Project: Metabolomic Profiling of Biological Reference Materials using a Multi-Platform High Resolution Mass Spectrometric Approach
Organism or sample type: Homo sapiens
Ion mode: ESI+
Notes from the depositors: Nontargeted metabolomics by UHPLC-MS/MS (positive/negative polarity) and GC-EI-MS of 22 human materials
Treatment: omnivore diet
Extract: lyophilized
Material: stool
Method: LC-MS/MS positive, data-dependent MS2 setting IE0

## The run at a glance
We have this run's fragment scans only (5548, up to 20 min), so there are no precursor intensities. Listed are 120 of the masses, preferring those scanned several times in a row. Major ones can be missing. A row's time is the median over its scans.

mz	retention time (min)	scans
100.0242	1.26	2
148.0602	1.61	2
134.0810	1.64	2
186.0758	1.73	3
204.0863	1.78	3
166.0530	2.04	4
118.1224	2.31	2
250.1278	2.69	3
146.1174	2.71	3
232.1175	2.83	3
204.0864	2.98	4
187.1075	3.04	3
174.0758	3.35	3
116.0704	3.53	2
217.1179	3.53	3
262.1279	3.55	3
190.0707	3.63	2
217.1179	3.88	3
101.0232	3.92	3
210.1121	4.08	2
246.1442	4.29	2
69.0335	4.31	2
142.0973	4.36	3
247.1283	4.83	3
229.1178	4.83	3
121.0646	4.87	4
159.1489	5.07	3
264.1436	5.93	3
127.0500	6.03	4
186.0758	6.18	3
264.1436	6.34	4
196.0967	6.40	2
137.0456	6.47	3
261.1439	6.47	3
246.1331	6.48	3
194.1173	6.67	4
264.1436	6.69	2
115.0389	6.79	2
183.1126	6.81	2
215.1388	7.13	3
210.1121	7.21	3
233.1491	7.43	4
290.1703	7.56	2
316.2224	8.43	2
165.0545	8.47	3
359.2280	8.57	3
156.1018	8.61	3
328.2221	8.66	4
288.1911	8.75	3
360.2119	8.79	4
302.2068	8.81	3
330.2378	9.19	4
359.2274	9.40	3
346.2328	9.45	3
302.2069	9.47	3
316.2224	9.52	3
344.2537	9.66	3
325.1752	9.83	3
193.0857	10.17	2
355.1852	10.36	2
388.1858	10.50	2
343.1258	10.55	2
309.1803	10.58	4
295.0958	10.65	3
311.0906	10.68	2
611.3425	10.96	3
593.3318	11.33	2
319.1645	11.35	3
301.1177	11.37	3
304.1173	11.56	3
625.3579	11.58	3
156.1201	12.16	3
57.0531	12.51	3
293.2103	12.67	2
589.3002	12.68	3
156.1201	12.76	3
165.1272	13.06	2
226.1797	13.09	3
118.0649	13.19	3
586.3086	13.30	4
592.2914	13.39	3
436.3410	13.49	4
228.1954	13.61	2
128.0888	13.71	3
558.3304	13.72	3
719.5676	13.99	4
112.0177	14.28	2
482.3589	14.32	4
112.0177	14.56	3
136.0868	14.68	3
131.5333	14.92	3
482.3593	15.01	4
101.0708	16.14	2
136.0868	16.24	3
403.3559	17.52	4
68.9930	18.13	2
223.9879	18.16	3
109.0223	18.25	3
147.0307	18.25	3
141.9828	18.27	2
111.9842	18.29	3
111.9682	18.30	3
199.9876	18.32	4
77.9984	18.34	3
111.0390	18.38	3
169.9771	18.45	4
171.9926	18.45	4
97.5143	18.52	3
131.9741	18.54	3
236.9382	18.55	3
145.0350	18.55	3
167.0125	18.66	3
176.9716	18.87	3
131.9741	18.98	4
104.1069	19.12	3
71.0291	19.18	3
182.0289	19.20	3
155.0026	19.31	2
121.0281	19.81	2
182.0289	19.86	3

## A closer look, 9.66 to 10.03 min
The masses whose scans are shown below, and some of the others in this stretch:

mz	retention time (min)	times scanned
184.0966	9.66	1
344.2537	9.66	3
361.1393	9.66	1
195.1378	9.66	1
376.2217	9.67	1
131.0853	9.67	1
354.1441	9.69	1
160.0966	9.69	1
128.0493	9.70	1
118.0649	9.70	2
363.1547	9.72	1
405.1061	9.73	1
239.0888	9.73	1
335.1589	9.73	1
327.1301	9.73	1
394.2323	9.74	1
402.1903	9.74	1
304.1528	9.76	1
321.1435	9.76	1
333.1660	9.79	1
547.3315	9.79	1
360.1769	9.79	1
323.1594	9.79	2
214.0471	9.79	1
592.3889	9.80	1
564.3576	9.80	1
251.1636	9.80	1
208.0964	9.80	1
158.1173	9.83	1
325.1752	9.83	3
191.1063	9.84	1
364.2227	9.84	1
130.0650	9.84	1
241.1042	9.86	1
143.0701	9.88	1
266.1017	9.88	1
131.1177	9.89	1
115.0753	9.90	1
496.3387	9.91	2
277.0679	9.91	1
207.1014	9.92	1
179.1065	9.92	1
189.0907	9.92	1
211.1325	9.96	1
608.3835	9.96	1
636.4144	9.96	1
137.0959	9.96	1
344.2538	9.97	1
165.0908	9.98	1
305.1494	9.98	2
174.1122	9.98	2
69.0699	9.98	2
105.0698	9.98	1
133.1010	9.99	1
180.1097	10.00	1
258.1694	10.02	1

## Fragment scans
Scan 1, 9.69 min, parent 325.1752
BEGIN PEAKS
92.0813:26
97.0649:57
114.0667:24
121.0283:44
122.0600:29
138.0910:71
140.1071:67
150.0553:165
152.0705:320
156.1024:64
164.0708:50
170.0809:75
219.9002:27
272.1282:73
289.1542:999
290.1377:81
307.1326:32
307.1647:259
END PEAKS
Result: C16H25N2O5+; most likely C16H24N2O5 as [M+H]+. No structure assigned. Confidence 0.73.
Peak assignments: 97.0649 C6H9O+; 121.0283 C7H5O2+; 138.0910 C8H12NO+; 140.1071 C8H14NO+; 150.0553 C8H8NO2+; 152.0705 C8H10NO2+; 156.1024 C8H14NO2+; 164.0708 C9H10NO2+; 170.0809 C8H12NO3+; 272.1282 C16H18NO3+; 289.1542 C16H21N2O3+; 290.1377 C16H20NO4+; 307.1647 C16H23N2O4+

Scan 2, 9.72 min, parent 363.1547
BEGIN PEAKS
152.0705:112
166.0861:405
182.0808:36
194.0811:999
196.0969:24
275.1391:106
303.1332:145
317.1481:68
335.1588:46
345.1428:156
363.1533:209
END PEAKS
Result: Ion formula probably C18H23N2O6+. Confidence 0.50.
Peak assignments: 152.0705 C8H10NO2+; 166.0861 C9H12NO2+; 194.0811 C10H12NO3+; 275.1391 C15H19N2O3+; 303.1332 C16H19N2O4+; 317.1481 C17H21N2O4+; 335.1588 C17H23N2O5+; 363.1533 C18H23N2O6+ precursor

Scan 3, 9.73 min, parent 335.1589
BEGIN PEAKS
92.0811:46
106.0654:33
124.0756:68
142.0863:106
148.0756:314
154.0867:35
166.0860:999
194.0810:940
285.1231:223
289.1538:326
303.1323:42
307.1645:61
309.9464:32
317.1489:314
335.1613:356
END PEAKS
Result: Composition C17H23N2O5+; not identified further. Confidence 0.97.
Peak assignments: 124.0756 C7H10NO+; 142.0863 C7H12NO2+; 148.0756 C9H10NO+; 166.0860 C9H12NO2+; 194.0810 C10H12NO3+; 285.1231 C16H17N2O3+; 289.1538 C16H21N2O3+; 307.1645 C16H23N2O4+; 317.1489 C17H21N2O4+; 335.1613 C17H23N2O5+ precursor

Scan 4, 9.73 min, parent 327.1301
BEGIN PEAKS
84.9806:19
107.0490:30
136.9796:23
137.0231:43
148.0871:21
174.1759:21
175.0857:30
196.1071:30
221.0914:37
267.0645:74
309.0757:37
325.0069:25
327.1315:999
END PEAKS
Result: Ion formula probably C16H20N2NaO4+. Another ion of the same compound would help confirm this.

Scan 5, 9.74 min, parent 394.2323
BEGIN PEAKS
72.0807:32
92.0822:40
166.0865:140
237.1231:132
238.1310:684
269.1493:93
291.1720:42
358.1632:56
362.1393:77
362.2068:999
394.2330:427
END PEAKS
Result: Ion formula probably C20H32N3O5+. Confidence 0.58.
Peak assignments: 166.0865 C9H12NO2+; 237.1231 C12H17N2O3+; 238.1310 C12H18N2O3+•; 269.1493 C13H21N2O4+; 362.2068 C19H28N3O4+; 394.2330 C20H32N3O5+ precursor

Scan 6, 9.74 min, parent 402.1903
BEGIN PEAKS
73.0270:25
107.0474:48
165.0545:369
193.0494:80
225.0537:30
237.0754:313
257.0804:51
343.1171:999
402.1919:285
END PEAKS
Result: Ion formula probably C22H28NO6+. Confidence 0.82.
Peak assignments: 165.0545 C9H9O3+; 193.0494 C10H9O4+; 237.0754 C12H13O5+; 257.0804 C15H13O4+; 343.1171 C19H19O6+; 402.1919 C22H28NO6+ precursor

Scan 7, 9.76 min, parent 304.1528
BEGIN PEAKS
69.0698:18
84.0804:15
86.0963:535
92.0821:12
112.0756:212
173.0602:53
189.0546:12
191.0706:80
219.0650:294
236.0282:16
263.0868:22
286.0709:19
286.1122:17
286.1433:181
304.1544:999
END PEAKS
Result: C17H22NO4+; most likely C17H21NO4 as [M+H]+. No structure assigned. Confidence 0.76.
Peak assignments: 86.0963 C5H12N+; 112.0756 C6H10NO+; 173.0602 C11H9O2+; 191.0706 C11H11O3+; 219.0650 C12H11O4+; 286.1433 C17H20NO3+; 304.1544 C17H22NO4+ precursor

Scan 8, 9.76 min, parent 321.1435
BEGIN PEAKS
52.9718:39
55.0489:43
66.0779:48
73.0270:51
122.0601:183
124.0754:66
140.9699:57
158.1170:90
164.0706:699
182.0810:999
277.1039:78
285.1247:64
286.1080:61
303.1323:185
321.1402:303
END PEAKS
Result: Composition C16H21N2O5+; not identified further. Confidence 0.98.
Peak assignments: 122.0601 C7H8NO+; 124.0754 C7H10NO+; 158.1170 C8H16NO2+; 164.0706 C9H10NO2+; 182.0810 C9H12NO3+; 286.1080 C16H16NO4+

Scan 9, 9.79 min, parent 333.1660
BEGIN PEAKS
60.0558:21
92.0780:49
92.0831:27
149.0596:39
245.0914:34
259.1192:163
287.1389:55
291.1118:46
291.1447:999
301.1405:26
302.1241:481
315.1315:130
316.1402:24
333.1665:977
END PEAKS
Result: Ion formula probably C17H26NaO5+. Another ion of the same compound would help confirm this. Some main peaks are unassigned, so the spectrum may be mixed.

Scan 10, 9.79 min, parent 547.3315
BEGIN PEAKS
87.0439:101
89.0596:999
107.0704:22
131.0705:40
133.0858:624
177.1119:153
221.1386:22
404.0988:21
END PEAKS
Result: Likely dodecaethylene glycol, OCCOCCOCCOCCOCCOCCOCCOCCOCCOCCOCCOCCO (C24H50O13, [M+H]+). Confidence 0.84. Likely class: Organooxygen compounds.
Peak assignments: 87.0439 C4H7O2+; 89.0596 C4H9O2+; 133.0858 C6H13O3+; 177.1119 C8H17O4+
Candidates for C24H50O13 [M+H]+, with the chance of each: dodecaethylene glycol, OCCOCCOCCOCCOCCOCCOCCOCCOCCOCCOCCOCCO, p=0.84; something else, p=0.16

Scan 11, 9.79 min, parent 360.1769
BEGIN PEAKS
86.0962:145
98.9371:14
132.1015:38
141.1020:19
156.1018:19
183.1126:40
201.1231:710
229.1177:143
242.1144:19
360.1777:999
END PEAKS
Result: Ion formula probably C18H27NNaO5+. Another ion of the same compound would help confirm this.

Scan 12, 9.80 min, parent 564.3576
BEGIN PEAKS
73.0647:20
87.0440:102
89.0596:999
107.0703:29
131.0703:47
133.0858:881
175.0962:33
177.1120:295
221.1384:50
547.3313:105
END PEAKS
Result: Elutes with scan 10, and the two masses fit one molecule, C24H50O13, as [M+H]+ there and [M+NH4]+ here. [M+NH4]+, C24H50O13, O(CCOCCOCCOCCOCCOCCO)CCOCCOCCOCCOCCOCCO, dodecaethylene glycol [level 2]. Compound class: Organic oxygen compounds / Organooxygen compounds.
Peak assignments: 73.0647 C4H9O+; 87.0440 C4H7O2+; 89.0596 C4H9O2+; 131.0703 C6H11O3+; 133.0858 C6H13O3+; 175.0962 C8H15O4+; 177.1120 C8H17O4+; 221.1384 C10H21O5+; 547.3313 C24H51O13+

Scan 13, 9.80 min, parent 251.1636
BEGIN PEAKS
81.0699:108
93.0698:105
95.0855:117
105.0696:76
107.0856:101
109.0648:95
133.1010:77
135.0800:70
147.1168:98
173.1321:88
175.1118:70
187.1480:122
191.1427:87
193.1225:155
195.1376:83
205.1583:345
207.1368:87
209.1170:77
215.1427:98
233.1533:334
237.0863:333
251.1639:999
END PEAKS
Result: Composition C15H23O3+; not identified further. Confidence 1.00.
Peak assignments: 81.0699 C6H9+; 93.0698 C7H9+; 95.0855 C7H11+; 105.0696 C8H9+; 107.0856 C8H11+; 109.0648 C7H9O+; 133.1010 C10H13+; 135.0800 C9H11O+; 147.1168 C11H15+; 173.1321 C13H17+; 175.1118 C12H15O+; 187.1480 C14H19+; 191.1427 C13H19O+; 193.1225 C12H17O2+; 195.1376 C12H19O2+; 205.1583 C14H21O+; 207.1368 C13H19O2+; 209.1170 C12H17O3+; 215.1427 C15H19O+; 233.1533 C15H21O2+; 251.1639 C15H23O3+ precursor

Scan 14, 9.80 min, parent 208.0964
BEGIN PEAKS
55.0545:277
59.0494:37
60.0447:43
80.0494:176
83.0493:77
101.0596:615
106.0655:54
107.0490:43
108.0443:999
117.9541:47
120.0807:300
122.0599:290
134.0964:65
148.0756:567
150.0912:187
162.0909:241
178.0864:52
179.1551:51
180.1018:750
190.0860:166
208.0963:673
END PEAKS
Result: Composition C11H14NO3+; not identified further. Confidence 0.99.
Peak assignments: 55.0545 C4H7+; 60.0447 C2H6NO+; 80.0494 C5H6N+; 83.0493 C5H7O+; 101.0596 C5H9O2+; 106.0655 C7H8N+; 107.0490 C7H7O+; 108.0443 C6H6NO+; 120.0807 C8H10N+; 122.0599 C7H8NO+; 134.0964 C9H12N+; 148.0756 C9H10NO+; 150.0912 C9H12NO+; 162.0909 C10H12NO+; 178.0864 C10H12NO2+; 180.1018 C10H14NO2+; 190.0860 C11H12NO2+; 208.0963 C11H14NO3+ precursor
Candidates, with the chance of each: 5-[2-formyl-5-(hydroxymethyl)pyrrol-1-yl]pentanoic acid, O=Cc1ccc(CO)n1CCCCC(=O)O as [M+H-H2O]+ (in silico), p=0.06; CC(C)C1C(=O)OCc2ccc(C=O)n21 as [M+H]+, p=0.06; CC(CC(=O)O)Cn1c(C=O)ccc1CO as [M+H-H2O]+ (in silico), p=0.03; something else, p=0.85

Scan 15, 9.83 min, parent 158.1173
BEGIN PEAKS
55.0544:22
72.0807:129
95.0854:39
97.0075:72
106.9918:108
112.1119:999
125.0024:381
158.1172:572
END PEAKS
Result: Composition C8H16NO2+; not identified further. Confidence 0.99. Likely class: Carboxylic acids and derivatives.
Peak assignments: 72.0807 C4H10N+; 112.1119 C7H14N+; 158.1172 C8H16NO2+ precursor
Candidates for C8H15NO2 [M+H]+, with the chance of each: 2-aminooct-5-enoic acid, CCC=CCCC(N)C(=O)O, p=0.14; 5-propylpyrrolidine-2-carboxylic acid, CCCC1CCC(C(=O)O)N1, p=0.04; something else, p=0.82

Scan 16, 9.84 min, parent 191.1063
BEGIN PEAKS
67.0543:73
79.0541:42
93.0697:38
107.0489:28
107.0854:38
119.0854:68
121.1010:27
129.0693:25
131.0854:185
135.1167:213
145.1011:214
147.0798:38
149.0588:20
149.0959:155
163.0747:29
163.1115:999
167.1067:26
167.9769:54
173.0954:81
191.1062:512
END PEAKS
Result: Composition C12H15O2+; not identified further. Confidence 1.00.
Peak assignments: 67.0543 C5H7+; 79.0541 C6H7+; 119.0854 C9H11+; 131.0854 C10H11+; 135.1167 C10H15+; 145.1011 C11H13+; 149.0959 C10H13O+; 163.1115 C11H15O+; 173.0954 C12H13O+; 191.1062 C12H15O2+ precursor

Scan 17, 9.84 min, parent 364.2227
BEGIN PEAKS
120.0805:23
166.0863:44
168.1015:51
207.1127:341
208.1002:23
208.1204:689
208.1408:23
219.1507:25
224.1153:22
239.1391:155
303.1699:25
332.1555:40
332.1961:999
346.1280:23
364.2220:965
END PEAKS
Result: C19H30N3O4+; most likely C19H29N3O4 as [M+H]+. No structure assigned. Confidence 0.80.
Peak assignments: 166.0863 C9H12NO2+; 168.1015 C9H14NO2+; 207.1127 C11H15N2O2+; 208.1204 C11H16N2O2+•; 239.1391 C12H19N2O3+; 332.1961 C18H26N3O3+; 364.2220 C19H30N3O4+ precursor

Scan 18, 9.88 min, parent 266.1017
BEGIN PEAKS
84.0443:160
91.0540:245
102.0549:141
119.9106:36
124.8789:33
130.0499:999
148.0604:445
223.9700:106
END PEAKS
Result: [M+H]+, C13H15NO5, C(CC(=O)O)C(NC(=O)Cc1ccccc1)C(=O)O, N-Phenylacetylglutamic acid [level 2]. (Organic acids and derivatives / Carboxylic acids and derivatives).
Peak assignments: 84.0443 C4H6NO+; 91.0540 C7H7+ benzyl/tropylium; 102.0549 C4H8NO2+; 130.0499 C5H8NO3+; 148.0604 C5H10NO4+

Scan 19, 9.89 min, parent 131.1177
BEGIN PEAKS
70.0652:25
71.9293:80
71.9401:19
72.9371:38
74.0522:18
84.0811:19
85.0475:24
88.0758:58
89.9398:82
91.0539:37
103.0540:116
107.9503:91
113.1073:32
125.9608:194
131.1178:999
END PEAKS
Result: Composition C6H15N2O+; not identified further.

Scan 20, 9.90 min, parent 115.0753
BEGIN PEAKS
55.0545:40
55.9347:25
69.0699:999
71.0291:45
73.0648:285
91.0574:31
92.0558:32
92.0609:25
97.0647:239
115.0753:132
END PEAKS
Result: C6H11O2+; most likely C6H10O2 as [M+H]+. No structure assigned. Confidence 0.94. Likely class: Lactones.
Peak assignments: 55.0545 C4H7+; 69.0699 C5H9+; 73.0648 C4H9O+; 97.0647 C6H9O+; 115.0753 C6H11O2+ precursor

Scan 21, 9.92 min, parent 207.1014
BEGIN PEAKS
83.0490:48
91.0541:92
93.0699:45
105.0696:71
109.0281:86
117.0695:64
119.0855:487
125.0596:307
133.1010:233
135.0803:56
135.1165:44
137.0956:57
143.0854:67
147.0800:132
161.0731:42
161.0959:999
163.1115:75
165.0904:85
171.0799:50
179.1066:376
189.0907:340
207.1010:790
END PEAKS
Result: Composition C12H15O3+; not identified further. Confidence 1.00.
Peak assignments: 83.0490 C5H7O+; 91.0541 C7H7+; 93.0699 C7H9+; 105.0696 C8H9+; 109.0281 C6H5O2+; 117.0695 C9H9+; 119.0855 C9H11+; 125.0596 C7H9O2+; 133.1010 C10H13+; 135.0803 C9H11O+; 135.1165 C10H15+; 137.0956 C9H13O+; 143.0854 C11H11+; 147.0800 C10H11O+; 161.0959 C11H13O+; 163.1115 C11H15O+; 165.0904 C10H13O2+; 171.0799 C12H11O+; 179.1066 C11H15O2+; 189.0907 C12H13O2+; 207.1010 C12H15O3+ precursor

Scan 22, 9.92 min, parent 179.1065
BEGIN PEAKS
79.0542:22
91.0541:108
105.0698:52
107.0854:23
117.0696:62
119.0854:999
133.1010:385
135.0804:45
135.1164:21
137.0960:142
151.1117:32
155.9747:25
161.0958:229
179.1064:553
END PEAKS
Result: Composition C11H15O2+; not identified further. Confidence 1.00.
Peak assignments: 91.0541 C7H7+; 105.0698 C8H9+; 117.0696 C9H9+; 119.0854 C9H11+; 133.1010 C10H13+; 135.0804 C9H11O+; 137.0960 C9H13O+; 161.0958 C11H13O+; 179.1064 C11H15O2+ precursor

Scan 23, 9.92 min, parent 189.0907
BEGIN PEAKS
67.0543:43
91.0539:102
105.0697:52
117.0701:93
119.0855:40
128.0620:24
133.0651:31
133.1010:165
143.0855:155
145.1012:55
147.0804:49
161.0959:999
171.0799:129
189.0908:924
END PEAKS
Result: Composition C12H13O2+; not identified further. Confidence 1.00.
Peak assignments: 67.0543 C5H7+; 91.0539 C7H7+; 105.0697 C8H9+; 117.0701 C9H9+; 119.0855 C9H11+; 133.1010 C10H13+; 143.0855 C11H11+; 145.1012 C11H13+; 147.0804 C10H11O+; 161.0959 C11H13O+; 171.0799 C12H11O+; 189.0908 C12H13O2+ precursor

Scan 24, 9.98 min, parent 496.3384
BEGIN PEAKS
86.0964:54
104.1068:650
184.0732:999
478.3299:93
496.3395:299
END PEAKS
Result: lysophosphatidylcholine; LPC 16:0; C24H50NO7P; [M+H]+.
Peak assignments: 86.0964 C5H12N+; 104.1068 C5H14NO+; 184.0732 C5H15NO4P+; 478.3299 C24H49NO6P+; 496.3395 C24H51NO7P+ precursor

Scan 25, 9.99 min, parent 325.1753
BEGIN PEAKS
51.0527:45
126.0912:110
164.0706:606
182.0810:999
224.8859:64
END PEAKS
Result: Composition C16H25N2O5+; not identified further. Confidence 0.96.
Peak assignments: 126.0912 C7H12NO+; 164.0706 C9H10NO2+; 182.0810 C9H12NO3+

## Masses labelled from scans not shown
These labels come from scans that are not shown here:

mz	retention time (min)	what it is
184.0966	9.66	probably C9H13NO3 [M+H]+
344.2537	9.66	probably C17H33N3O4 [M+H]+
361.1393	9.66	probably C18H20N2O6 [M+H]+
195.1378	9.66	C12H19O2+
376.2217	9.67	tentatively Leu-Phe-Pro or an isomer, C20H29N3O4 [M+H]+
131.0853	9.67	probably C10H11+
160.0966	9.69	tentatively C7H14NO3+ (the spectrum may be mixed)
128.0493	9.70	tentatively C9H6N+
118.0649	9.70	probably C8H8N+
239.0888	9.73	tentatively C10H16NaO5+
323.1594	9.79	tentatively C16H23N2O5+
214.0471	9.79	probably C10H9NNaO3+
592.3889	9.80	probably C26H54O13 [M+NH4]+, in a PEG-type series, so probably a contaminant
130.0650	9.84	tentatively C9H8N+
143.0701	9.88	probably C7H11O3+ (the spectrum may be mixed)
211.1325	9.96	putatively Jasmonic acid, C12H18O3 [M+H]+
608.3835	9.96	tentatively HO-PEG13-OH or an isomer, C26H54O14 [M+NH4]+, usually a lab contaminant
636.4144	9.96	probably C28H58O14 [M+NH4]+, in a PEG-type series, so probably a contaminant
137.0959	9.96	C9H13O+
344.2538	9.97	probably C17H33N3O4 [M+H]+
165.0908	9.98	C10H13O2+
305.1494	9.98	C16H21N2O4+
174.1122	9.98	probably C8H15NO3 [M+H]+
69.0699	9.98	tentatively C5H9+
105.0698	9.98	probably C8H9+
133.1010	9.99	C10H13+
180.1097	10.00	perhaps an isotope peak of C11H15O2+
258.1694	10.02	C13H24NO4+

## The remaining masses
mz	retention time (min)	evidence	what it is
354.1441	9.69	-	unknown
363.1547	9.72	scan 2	tentatively C18H23N2O6+
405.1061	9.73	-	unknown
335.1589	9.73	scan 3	C17H23N2O5+
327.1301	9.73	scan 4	tentatively C16H20N2NaO4+
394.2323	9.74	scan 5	tentatively C20H32N3O5+
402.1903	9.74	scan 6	tentatively C22H28NO6+
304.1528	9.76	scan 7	probably C17H21NO4 [M+H]+
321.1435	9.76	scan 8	C16H21N2O5+
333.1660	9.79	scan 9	tentatively C17H26NaO5+ (the spectrum may be mixed)
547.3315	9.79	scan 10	likely dodecaethylene glycol, C24H50O13 [M+H]+, usually a lab contaminant
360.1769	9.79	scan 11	tentatively C18H27NNaO5+
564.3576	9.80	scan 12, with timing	probably [M+NH4]+ of the molecule that gives 547.3315 (likely dodecaethylene glycol), usually a lab contaminant
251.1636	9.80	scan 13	C15H23O3+
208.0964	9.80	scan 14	C11H14NO3+
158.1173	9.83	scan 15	C8H16NO2+
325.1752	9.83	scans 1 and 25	probably C16H24N2O5 [M+H]+
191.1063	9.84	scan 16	C12H15O2+
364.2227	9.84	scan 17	probably C19H29N3O4 [M+H]+
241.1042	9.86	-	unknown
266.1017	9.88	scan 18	putatively N-Phenylacetylglutamic acid, C13H15NO5 [M+H]+
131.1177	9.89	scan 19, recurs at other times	probably C6H15N2O+ (perhaps background, or a peak's tail)
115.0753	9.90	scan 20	probably C6H10O2 [M+H]+
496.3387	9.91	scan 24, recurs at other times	LPC 16:0, C24H50NO7P [M+H]+ (perhaps background, or a peak's tail)
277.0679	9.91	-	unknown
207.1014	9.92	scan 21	C12H15O3+
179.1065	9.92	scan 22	C11H15O2+
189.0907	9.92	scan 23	C12H13O2+

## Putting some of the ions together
- At 9.79 min, 2 masses probably come from one molecule, likely dodecaethylene glycol (C24H50O13), usually a lab contaminant: 547.3315 [M+H]+ and 564.3576 [M+NH4]+.